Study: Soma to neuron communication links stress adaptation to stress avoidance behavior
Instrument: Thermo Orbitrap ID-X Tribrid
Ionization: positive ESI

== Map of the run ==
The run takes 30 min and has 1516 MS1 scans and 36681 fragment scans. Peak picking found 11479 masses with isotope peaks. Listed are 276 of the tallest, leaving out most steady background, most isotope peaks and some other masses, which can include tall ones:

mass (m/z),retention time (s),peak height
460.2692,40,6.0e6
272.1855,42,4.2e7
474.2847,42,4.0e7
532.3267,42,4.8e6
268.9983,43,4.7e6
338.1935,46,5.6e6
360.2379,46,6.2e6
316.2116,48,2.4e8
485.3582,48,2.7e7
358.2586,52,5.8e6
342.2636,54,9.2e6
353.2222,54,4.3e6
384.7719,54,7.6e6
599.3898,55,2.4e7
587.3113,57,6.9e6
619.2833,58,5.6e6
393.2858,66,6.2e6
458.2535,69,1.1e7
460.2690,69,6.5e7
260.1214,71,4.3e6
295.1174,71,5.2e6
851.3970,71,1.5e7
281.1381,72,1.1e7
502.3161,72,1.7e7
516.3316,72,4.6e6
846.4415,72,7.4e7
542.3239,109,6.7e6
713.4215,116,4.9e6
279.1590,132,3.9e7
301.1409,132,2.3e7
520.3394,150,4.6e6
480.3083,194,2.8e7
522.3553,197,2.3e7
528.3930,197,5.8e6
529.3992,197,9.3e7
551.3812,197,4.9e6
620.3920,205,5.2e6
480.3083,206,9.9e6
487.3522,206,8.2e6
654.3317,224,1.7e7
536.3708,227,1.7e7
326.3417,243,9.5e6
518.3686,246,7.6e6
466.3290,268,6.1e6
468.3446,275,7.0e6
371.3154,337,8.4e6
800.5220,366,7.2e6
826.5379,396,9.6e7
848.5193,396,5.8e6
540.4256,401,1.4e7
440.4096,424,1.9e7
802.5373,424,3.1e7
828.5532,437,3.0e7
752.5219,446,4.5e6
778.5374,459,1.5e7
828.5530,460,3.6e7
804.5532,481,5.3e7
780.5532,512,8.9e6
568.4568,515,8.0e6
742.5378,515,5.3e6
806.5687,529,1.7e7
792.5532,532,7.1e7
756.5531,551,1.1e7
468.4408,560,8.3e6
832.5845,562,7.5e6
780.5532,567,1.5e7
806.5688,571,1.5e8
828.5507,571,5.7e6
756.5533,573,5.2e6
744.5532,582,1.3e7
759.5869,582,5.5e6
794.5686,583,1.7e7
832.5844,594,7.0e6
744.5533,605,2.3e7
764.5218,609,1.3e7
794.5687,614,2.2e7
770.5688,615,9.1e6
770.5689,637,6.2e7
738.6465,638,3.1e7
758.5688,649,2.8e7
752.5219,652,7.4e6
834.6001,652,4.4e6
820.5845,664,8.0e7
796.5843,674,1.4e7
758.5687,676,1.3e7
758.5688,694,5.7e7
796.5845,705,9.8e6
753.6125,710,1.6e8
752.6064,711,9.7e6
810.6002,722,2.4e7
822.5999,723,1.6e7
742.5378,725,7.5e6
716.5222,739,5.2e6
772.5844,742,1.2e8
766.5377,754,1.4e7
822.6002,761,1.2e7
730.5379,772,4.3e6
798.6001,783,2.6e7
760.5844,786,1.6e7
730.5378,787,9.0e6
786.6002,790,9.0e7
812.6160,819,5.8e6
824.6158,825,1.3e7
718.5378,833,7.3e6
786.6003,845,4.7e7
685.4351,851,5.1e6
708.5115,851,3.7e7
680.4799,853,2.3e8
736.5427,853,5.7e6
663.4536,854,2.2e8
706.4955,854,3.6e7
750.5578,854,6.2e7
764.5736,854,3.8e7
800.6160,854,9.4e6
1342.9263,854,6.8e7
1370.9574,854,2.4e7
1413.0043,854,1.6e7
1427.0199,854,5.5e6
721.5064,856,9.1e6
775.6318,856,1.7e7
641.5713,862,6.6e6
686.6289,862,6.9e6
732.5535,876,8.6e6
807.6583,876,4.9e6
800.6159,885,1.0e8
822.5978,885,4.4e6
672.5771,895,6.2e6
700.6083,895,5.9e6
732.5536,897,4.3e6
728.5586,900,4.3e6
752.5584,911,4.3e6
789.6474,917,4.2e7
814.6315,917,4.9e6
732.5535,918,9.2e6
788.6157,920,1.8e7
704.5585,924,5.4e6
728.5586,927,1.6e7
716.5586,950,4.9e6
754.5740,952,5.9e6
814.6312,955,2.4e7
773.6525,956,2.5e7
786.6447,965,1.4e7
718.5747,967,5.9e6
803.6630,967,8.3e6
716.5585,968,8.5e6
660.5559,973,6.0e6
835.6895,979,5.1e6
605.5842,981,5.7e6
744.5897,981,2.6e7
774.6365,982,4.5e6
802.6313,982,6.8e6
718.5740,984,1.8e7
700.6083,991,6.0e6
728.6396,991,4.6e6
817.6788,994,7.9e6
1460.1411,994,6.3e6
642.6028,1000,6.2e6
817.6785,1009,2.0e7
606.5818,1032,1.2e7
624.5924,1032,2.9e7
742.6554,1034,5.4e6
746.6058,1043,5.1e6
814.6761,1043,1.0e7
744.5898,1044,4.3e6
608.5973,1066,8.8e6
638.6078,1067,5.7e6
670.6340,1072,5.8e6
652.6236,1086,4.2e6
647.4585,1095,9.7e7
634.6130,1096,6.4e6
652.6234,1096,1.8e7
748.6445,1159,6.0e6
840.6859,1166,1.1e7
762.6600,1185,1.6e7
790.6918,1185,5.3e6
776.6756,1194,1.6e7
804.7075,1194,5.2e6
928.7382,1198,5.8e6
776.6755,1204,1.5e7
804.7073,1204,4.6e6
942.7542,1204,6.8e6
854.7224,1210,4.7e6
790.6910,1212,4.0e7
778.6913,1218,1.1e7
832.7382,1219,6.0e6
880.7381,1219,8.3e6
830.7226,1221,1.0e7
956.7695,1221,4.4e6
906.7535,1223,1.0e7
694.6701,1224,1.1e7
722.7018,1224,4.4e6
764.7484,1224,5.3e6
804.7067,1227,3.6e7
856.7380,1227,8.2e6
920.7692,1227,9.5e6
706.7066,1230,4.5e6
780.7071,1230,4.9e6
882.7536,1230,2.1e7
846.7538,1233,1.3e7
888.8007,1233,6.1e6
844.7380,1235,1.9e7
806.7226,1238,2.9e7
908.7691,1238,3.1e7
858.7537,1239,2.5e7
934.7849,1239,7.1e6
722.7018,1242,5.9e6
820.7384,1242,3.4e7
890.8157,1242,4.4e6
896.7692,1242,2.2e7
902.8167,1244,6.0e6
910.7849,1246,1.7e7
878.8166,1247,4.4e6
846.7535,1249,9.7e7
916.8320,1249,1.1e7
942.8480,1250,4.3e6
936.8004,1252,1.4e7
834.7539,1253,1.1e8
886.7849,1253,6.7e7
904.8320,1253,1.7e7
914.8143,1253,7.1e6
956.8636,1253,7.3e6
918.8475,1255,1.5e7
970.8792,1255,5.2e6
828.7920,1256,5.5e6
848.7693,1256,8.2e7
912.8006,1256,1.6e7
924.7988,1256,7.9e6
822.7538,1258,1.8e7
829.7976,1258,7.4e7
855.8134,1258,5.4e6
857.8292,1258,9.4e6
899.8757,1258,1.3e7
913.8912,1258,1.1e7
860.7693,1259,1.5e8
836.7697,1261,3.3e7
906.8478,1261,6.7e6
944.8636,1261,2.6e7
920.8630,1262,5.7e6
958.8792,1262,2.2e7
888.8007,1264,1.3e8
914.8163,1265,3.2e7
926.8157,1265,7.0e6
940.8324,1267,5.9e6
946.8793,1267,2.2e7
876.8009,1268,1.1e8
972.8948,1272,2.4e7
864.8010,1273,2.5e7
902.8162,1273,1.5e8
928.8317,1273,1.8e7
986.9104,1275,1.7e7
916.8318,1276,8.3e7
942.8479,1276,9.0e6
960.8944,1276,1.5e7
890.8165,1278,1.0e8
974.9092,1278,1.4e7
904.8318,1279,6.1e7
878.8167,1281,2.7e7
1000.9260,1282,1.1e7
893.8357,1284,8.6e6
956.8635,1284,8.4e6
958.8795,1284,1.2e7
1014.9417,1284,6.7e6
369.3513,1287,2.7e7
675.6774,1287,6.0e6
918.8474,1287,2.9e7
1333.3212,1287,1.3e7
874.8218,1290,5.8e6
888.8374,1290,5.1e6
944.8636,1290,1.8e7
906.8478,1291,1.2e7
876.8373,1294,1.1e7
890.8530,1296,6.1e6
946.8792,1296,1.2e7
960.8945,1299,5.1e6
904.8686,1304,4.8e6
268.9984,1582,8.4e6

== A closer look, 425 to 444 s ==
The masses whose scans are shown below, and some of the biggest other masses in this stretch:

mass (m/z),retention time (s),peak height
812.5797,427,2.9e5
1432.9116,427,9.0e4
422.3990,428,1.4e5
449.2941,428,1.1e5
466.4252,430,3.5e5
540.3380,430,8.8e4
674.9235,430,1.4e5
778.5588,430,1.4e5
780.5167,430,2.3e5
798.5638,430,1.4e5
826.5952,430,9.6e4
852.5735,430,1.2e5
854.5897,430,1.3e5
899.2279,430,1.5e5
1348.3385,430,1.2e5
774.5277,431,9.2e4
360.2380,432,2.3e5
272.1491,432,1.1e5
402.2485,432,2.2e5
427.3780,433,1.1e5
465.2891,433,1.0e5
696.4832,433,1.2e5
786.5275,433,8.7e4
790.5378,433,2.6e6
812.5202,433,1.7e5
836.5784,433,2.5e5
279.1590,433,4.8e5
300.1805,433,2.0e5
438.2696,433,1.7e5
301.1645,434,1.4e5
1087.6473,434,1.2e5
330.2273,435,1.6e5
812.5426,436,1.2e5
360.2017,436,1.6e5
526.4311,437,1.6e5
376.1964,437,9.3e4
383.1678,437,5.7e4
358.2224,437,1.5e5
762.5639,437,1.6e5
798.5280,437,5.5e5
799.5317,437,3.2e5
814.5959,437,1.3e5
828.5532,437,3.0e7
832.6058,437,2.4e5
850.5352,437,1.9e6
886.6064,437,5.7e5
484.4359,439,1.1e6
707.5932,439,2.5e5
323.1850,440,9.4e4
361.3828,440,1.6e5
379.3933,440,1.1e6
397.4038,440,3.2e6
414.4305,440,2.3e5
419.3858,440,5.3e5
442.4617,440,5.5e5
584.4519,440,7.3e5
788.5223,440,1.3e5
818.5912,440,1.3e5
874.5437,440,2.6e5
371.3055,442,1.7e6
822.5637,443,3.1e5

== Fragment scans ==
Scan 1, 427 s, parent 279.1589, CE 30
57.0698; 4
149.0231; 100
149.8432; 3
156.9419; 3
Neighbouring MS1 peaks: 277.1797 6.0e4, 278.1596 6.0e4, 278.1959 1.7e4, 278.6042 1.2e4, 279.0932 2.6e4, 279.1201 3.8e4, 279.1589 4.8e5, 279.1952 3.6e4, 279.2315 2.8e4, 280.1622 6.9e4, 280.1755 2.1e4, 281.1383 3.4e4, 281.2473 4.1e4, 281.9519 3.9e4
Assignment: Likely formula C16H22O4 ([M+H]+, ion C16H23O4+). Estimated probability 0.81. Likely class: Benzene and substituted derivatives.
Peak formulas, by exact mass:
  149.0231 C8H5O3+

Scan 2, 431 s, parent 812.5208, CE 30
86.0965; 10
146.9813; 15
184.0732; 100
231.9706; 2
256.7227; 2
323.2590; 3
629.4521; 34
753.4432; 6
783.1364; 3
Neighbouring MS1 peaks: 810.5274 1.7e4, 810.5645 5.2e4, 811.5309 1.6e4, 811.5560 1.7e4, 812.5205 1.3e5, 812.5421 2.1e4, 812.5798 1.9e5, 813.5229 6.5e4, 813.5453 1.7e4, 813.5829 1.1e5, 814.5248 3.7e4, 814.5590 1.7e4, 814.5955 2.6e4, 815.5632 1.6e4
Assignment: The ion is C45H76NNaO8P+. Estimated probability 0.98. Likely class: Glycerophospholipids.
Peak formulas, by exact mass:
  86.0965 C5H12N+
  146.9813 C2H5NaO4P+
  753.4432 C42H67NaO8P+ (loss of C3H9N)

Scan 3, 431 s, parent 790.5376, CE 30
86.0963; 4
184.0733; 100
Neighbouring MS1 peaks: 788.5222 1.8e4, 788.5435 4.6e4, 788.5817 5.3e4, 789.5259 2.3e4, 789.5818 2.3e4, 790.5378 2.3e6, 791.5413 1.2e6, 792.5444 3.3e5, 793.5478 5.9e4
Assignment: Tentative composition C45H77NO8P+.
Peak formulas, by exact mass:
  184.0733 C5H15NO4P+

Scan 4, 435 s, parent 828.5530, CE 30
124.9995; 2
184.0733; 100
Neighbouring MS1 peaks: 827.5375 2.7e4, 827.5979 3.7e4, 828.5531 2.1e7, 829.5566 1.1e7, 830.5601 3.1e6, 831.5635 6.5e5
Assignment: Likely formula C48H78NO8P ([M+H]+, ion C48H79NO8P+). Estimated probability 0.99. Likely class: Glycerophospholipids.
Peak formulas, by exact mass:
  184.0733 C5H15NO4P+

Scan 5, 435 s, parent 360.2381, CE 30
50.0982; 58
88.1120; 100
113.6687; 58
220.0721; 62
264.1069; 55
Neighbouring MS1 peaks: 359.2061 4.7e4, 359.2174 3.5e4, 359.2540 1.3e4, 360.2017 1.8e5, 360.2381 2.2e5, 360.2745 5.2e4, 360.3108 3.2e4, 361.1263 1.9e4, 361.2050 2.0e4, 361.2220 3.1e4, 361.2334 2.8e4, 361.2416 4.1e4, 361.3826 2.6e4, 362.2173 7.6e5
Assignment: Tentative composition C18H34NO6+. This scan alone may not settle the call. Some main peaks are unassigned, so the spectrum may be mixed. The spectrum may be mixed.

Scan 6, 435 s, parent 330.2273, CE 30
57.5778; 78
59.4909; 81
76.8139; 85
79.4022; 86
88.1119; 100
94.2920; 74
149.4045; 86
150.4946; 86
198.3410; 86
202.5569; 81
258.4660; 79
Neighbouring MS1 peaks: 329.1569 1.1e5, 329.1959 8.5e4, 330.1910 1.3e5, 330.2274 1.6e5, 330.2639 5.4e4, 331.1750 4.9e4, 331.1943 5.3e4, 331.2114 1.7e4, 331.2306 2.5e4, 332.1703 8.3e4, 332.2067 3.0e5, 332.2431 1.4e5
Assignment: Tentative composition C17H32NO5+. This scan alone may not settle the call. Some main peaks are unassigned, so the spectrum may be mixed. The spectrum may be mixed.

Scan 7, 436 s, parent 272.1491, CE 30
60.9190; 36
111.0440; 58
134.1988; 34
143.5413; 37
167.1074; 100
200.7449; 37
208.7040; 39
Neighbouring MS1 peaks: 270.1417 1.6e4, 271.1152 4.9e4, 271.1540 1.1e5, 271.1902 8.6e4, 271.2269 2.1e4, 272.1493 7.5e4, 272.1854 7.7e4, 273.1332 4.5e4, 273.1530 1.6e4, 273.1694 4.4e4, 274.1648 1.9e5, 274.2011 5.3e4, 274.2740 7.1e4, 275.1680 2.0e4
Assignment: Tentative composition C13H22NO5+. This scan alone may not settle the call. Some main peaks are unassigned, so the spectrum may be mixed. The spectrum may be mixed.

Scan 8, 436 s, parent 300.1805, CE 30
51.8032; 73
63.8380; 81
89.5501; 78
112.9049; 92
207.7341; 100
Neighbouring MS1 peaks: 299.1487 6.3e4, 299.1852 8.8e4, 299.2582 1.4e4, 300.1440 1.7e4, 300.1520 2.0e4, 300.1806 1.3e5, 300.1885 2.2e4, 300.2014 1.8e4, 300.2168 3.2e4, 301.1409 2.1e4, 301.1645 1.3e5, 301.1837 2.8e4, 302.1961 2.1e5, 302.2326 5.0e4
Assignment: Tentative composition C15H26NO5+. This scan alone may not settle the call. Some main peaks are unassigned, so the spectrum may be mixed.

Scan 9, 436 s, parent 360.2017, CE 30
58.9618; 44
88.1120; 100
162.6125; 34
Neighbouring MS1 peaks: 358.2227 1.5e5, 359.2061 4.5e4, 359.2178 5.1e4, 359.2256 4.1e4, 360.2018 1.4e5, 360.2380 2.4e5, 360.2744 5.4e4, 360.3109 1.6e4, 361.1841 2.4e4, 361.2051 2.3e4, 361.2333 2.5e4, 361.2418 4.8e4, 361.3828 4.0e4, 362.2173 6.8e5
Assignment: Tentative composition C17H30NO7+. This ion alone may not settle the call. Estimated probability 0.73. The spectrum may be mixed.
Peak formulas, by exact mass:
  88.1120 C5H14N+

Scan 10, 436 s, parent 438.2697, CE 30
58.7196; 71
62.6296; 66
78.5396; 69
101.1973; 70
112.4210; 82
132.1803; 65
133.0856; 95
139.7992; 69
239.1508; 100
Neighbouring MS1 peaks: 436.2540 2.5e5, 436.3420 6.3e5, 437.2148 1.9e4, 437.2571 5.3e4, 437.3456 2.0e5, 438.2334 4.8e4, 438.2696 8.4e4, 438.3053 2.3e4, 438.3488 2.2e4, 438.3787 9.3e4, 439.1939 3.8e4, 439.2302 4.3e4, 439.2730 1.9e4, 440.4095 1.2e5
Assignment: Tentative composition C20H40NO9+. This ion alone may not settle the call. Some main peaks are unassigned, so the spectrum may be mixed. The spectrum may be mixed.

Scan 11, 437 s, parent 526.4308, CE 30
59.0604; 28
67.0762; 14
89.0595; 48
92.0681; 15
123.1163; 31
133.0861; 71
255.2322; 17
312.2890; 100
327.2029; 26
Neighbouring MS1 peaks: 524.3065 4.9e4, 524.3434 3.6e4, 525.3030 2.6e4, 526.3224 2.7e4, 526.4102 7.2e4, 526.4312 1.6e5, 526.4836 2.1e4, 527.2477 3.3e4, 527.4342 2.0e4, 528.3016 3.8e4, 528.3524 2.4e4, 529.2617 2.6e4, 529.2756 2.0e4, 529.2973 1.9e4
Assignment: The ion is C27H60NO8+. This scan alone may not settle the call.

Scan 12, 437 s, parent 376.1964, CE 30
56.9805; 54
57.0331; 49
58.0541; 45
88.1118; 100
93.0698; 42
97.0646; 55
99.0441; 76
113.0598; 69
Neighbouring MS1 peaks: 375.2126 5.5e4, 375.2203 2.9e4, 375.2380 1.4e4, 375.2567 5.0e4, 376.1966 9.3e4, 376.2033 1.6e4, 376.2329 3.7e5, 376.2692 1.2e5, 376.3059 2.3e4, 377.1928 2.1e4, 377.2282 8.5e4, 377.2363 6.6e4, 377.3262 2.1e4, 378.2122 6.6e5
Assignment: Tentative composition C17H30NO8+. Estimated probability 0.57. The spectrum may be mixed.
Peak formulas, by exact mass:
  57.0331 C3H5O+
  88.1118 C5H14N+
  93.0698 C7H9+
  97.0646 C6H9O+
  99.0441 C5H7O2+
  113.0598 C6H9O2+

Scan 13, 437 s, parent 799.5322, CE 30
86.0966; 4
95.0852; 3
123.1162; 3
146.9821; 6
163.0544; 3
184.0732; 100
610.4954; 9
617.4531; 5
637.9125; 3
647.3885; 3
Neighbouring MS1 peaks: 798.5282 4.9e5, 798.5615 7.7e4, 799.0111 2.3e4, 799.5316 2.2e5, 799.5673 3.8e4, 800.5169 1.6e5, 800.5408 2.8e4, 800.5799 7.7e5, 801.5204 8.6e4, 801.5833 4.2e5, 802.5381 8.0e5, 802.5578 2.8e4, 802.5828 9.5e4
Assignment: Tentative composition C43H77NO10P+. Estimated probability 0.89. Likely class: Glycerophospholipids. The selected precursor is its M+1 isotope peak.

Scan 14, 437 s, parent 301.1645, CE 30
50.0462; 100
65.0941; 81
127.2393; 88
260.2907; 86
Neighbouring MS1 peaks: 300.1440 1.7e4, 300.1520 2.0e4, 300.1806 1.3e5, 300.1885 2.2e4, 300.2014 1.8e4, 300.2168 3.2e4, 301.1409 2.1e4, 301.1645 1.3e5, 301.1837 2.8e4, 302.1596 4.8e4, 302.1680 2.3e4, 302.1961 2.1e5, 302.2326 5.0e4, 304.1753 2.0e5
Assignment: Tentative composition C15H25O6+. This ion alone may not settle the call. Some main peaks are unassigned, so the spectrum may be mixed.

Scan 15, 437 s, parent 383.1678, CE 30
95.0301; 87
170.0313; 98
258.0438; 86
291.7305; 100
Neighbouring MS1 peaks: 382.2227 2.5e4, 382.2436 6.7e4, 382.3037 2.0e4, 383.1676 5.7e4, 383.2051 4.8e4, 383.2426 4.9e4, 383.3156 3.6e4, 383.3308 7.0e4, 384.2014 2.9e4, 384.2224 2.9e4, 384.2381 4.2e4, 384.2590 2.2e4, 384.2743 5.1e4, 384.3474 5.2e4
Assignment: Tentative composition C17H28NaO8+. This ion alone may not settle the call. The spectrum may be mixed.

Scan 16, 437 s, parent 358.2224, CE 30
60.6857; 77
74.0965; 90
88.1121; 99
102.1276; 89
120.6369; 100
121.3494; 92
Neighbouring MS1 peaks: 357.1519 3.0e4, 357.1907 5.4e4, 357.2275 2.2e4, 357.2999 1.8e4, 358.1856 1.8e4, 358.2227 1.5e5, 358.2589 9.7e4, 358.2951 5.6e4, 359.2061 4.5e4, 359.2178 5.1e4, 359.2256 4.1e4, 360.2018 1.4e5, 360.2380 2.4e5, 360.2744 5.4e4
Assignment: Tentative composition C18H32NO6+. This ion alone may not settle the call. Estimated probability 0.88. The spectrum may be mixed.
Peak formulas, by exact mass:
  74.0965 C4H12N+
  88.1121 C5H14N+
  102.1276 C6H16N+

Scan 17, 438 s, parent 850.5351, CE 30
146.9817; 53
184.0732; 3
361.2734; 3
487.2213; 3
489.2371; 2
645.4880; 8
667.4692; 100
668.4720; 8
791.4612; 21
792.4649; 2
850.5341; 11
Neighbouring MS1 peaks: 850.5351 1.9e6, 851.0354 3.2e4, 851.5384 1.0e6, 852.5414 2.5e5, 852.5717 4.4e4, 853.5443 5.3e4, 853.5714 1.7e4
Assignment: Elutes with scan 4, and together they fit one molecule, C48H78NO8P, as [M+H]+ there and [M+Na]+ here. The ion is then C48H78NNaO8P+.
Peak formulas, by exact mass:
  146.9817 C2H5NaO4P+
  645.4880 C43H65O4+
  791.4612 C45H69NaO8P+ (loss of C3H9N)
  850.5341 precursor

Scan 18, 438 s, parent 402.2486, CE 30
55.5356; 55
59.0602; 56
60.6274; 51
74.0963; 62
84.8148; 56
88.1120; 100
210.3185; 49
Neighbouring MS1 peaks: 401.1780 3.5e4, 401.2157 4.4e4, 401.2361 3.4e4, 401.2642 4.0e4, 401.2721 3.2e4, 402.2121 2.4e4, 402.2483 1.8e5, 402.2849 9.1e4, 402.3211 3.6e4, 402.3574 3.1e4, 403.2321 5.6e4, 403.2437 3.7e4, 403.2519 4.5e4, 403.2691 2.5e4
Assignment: Tentative composition C20H36NO7+. This ion alone may not settle the call. Some main peaks are unassigned, so the spectrum may be mixed. The spectrum may be mixed.

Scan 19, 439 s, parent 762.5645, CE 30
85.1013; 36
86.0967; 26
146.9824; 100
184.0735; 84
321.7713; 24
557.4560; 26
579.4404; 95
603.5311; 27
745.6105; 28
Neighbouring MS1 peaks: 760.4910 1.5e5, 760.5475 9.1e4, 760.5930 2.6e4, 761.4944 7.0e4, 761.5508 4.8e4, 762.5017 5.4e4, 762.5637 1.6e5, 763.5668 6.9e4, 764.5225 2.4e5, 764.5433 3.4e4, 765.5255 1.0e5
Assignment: Tentative composition C41H81NO9P+. This scan alone may not settle the call.

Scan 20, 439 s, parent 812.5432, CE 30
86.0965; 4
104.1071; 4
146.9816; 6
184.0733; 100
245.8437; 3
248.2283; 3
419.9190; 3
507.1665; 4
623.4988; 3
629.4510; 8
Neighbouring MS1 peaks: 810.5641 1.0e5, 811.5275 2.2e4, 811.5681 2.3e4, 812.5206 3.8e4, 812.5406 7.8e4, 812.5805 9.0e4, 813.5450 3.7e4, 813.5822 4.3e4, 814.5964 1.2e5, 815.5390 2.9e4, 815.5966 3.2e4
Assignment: Likely the lipid PC 36:5;O2 (C44H78NO10P, [M+H]+). Estimated probability 0.70. The spectrum may be mixed.
Peak formulas, by exact mass:
  86.0965 C5H12N+
  184.0733 C5H15NO4P+

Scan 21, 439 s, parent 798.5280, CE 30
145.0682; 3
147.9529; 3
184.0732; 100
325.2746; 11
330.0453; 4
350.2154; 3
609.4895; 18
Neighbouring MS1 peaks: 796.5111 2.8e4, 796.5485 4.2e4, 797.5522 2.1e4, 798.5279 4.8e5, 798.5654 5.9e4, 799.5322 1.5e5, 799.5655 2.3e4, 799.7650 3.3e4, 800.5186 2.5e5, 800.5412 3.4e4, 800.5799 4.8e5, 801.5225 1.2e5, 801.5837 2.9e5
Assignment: The ion is C43H77NO10P+. Estimated probability 0.91. Likely class: Glycerophospholipids.
Peak formulas, by exact mass:
  184.0732 C5H15NO4P+

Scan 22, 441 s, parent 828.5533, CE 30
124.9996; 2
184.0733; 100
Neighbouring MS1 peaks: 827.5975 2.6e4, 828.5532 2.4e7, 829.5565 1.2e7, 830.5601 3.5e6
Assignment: Likely formula C48H78NO8P ([M+H]+, ion C48H79NO8P+). Estimated probability 0.99. Likely class: Glycerophospholipids.
Peak formulas, by exact mass:
  184.0733 C5H15NO4P+

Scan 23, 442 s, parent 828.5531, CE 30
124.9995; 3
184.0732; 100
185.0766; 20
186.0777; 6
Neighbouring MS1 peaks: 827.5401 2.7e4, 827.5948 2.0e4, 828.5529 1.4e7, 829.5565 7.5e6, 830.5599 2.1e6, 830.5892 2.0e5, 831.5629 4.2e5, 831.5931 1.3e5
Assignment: PC 40:9, C48H78NO8P, [M+H]+; phosphatidylcholine by its class-specific fragments.
Peak formulas, by exact mass:
  184.0732 C5H15NO4P+

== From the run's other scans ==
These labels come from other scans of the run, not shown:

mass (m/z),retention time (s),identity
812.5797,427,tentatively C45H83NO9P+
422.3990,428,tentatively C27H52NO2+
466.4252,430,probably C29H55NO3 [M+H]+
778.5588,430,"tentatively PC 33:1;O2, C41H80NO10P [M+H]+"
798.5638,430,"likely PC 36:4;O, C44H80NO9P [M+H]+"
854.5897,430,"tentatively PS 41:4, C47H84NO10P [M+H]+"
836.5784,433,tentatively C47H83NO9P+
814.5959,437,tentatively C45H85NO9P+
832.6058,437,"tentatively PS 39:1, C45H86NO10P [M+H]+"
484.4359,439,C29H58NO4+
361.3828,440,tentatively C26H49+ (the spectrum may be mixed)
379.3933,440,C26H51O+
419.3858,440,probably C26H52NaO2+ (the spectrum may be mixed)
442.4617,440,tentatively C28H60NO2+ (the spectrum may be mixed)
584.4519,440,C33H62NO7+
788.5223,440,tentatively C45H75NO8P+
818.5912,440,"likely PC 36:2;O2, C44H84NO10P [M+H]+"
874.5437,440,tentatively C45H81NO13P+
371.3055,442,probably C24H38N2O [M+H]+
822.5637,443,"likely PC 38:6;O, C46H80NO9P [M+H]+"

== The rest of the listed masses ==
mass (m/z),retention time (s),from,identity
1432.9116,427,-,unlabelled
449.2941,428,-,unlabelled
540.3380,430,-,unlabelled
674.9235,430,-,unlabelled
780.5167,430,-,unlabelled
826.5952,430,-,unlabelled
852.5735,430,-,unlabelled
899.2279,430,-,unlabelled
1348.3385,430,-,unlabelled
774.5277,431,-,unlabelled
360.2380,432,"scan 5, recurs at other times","tentatively C18H34NO6+ (the spectrum may be mixed) (perhaps background, or a peak's tail)"
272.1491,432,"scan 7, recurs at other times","tentatively C13H22NO5+ (the spectrum may be mixed) (perhaps background, or a peak's tail)"
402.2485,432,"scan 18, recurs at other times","tentatively C20H36NO7+ (the spectrum may be mixed) (perhaps background, or a peak's tail)"
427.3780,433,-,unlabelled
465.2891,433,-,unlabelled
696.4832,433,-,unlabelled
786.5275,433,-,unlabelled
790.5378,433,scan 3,tentatively C45H77NO8P+
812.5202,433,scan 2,C45H76NNaO8P+
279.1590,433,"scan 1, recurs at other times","probably C16H22O4 [M+H]+ (perhaps background, or a peak's tail)"
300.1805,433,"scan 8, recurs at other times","tentatively C15H26NO5+ (the spectrum may be mixed) (perhaps background, or a peak's tail)"
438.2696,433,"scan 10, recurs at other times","tentatively C20H40NO9+ (the spectrum may be mixed) (perhaps background, or a peak's tail)"
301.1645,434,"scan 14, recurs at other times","tentatively C15H25O6+ (the spectrum may be mixed) (perhaps background, or a peak's tail)"
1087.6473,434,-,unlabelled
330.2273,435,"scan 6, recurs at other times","tentatively C17H32NO5+ (the spectrum may be mixed) (perhaps background, or a peak's tail)"
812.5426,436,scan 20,"likely PC 36:5;O2, C44H78NO10P [M+H]+ (the spectrum may be mixed)"
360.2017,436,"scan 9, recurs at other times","tentatively C17H30NO7+ (the spectrum may be mixed) (perhaps background, or a peak's tail)"
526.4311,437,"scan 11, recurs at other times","probably C27H60NO8+ (perhaps background, or a peak's tail)"
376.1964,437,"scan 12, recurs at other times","tentatively C17H30NO8+ (the spectrum may be mixed) (perhaps background, or a peak's tail)"
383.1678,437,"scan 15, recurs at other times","tentatively C17H28NaO8+ (the spectrum may be mixed) (perhaps background, or a peak's tail)"
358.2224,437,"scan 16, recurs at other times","tentatively C18H32NO6+ (the spectrum may be mixed) (perhaps background, or a peak's tail)"
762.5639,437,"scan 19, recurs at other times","tentatively C41H81NO9P+ (perhaps background, or a peak's tail)"
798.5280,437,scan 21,C43H77NO10P+
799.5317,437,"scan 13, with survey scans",probably an isotope peak of 798.5280
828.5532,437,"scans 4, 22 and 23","PC 40:9, C48H78NO8P [M+H]+"
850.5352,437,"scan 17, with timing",probably [M+Na]+ of the molecule that gives 828.5532 (PC 40:9)
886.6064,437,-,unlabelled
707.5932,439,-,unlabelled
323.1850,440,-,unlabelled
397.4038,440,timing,probably [M+H]+ of the molecule that gives 419.3858 (C26H52O2)
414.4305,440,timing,probably [M+NH4]+ of the molecule that gives 419.3858 (C26H52O2)

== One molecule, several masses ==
- At 437 s, 2 masses probably come from one molecule, PC 40:9 (C48H78NO8P): 828.5532 [M+H]+ and 850.5352 [M+Na]+.
- At 440 s, 3 masses probably come from one molecule, C26H52O2: 419.3858 [M+Na]+, 397.4038 [M+H]+ and 414.4305 [M+NH4]+.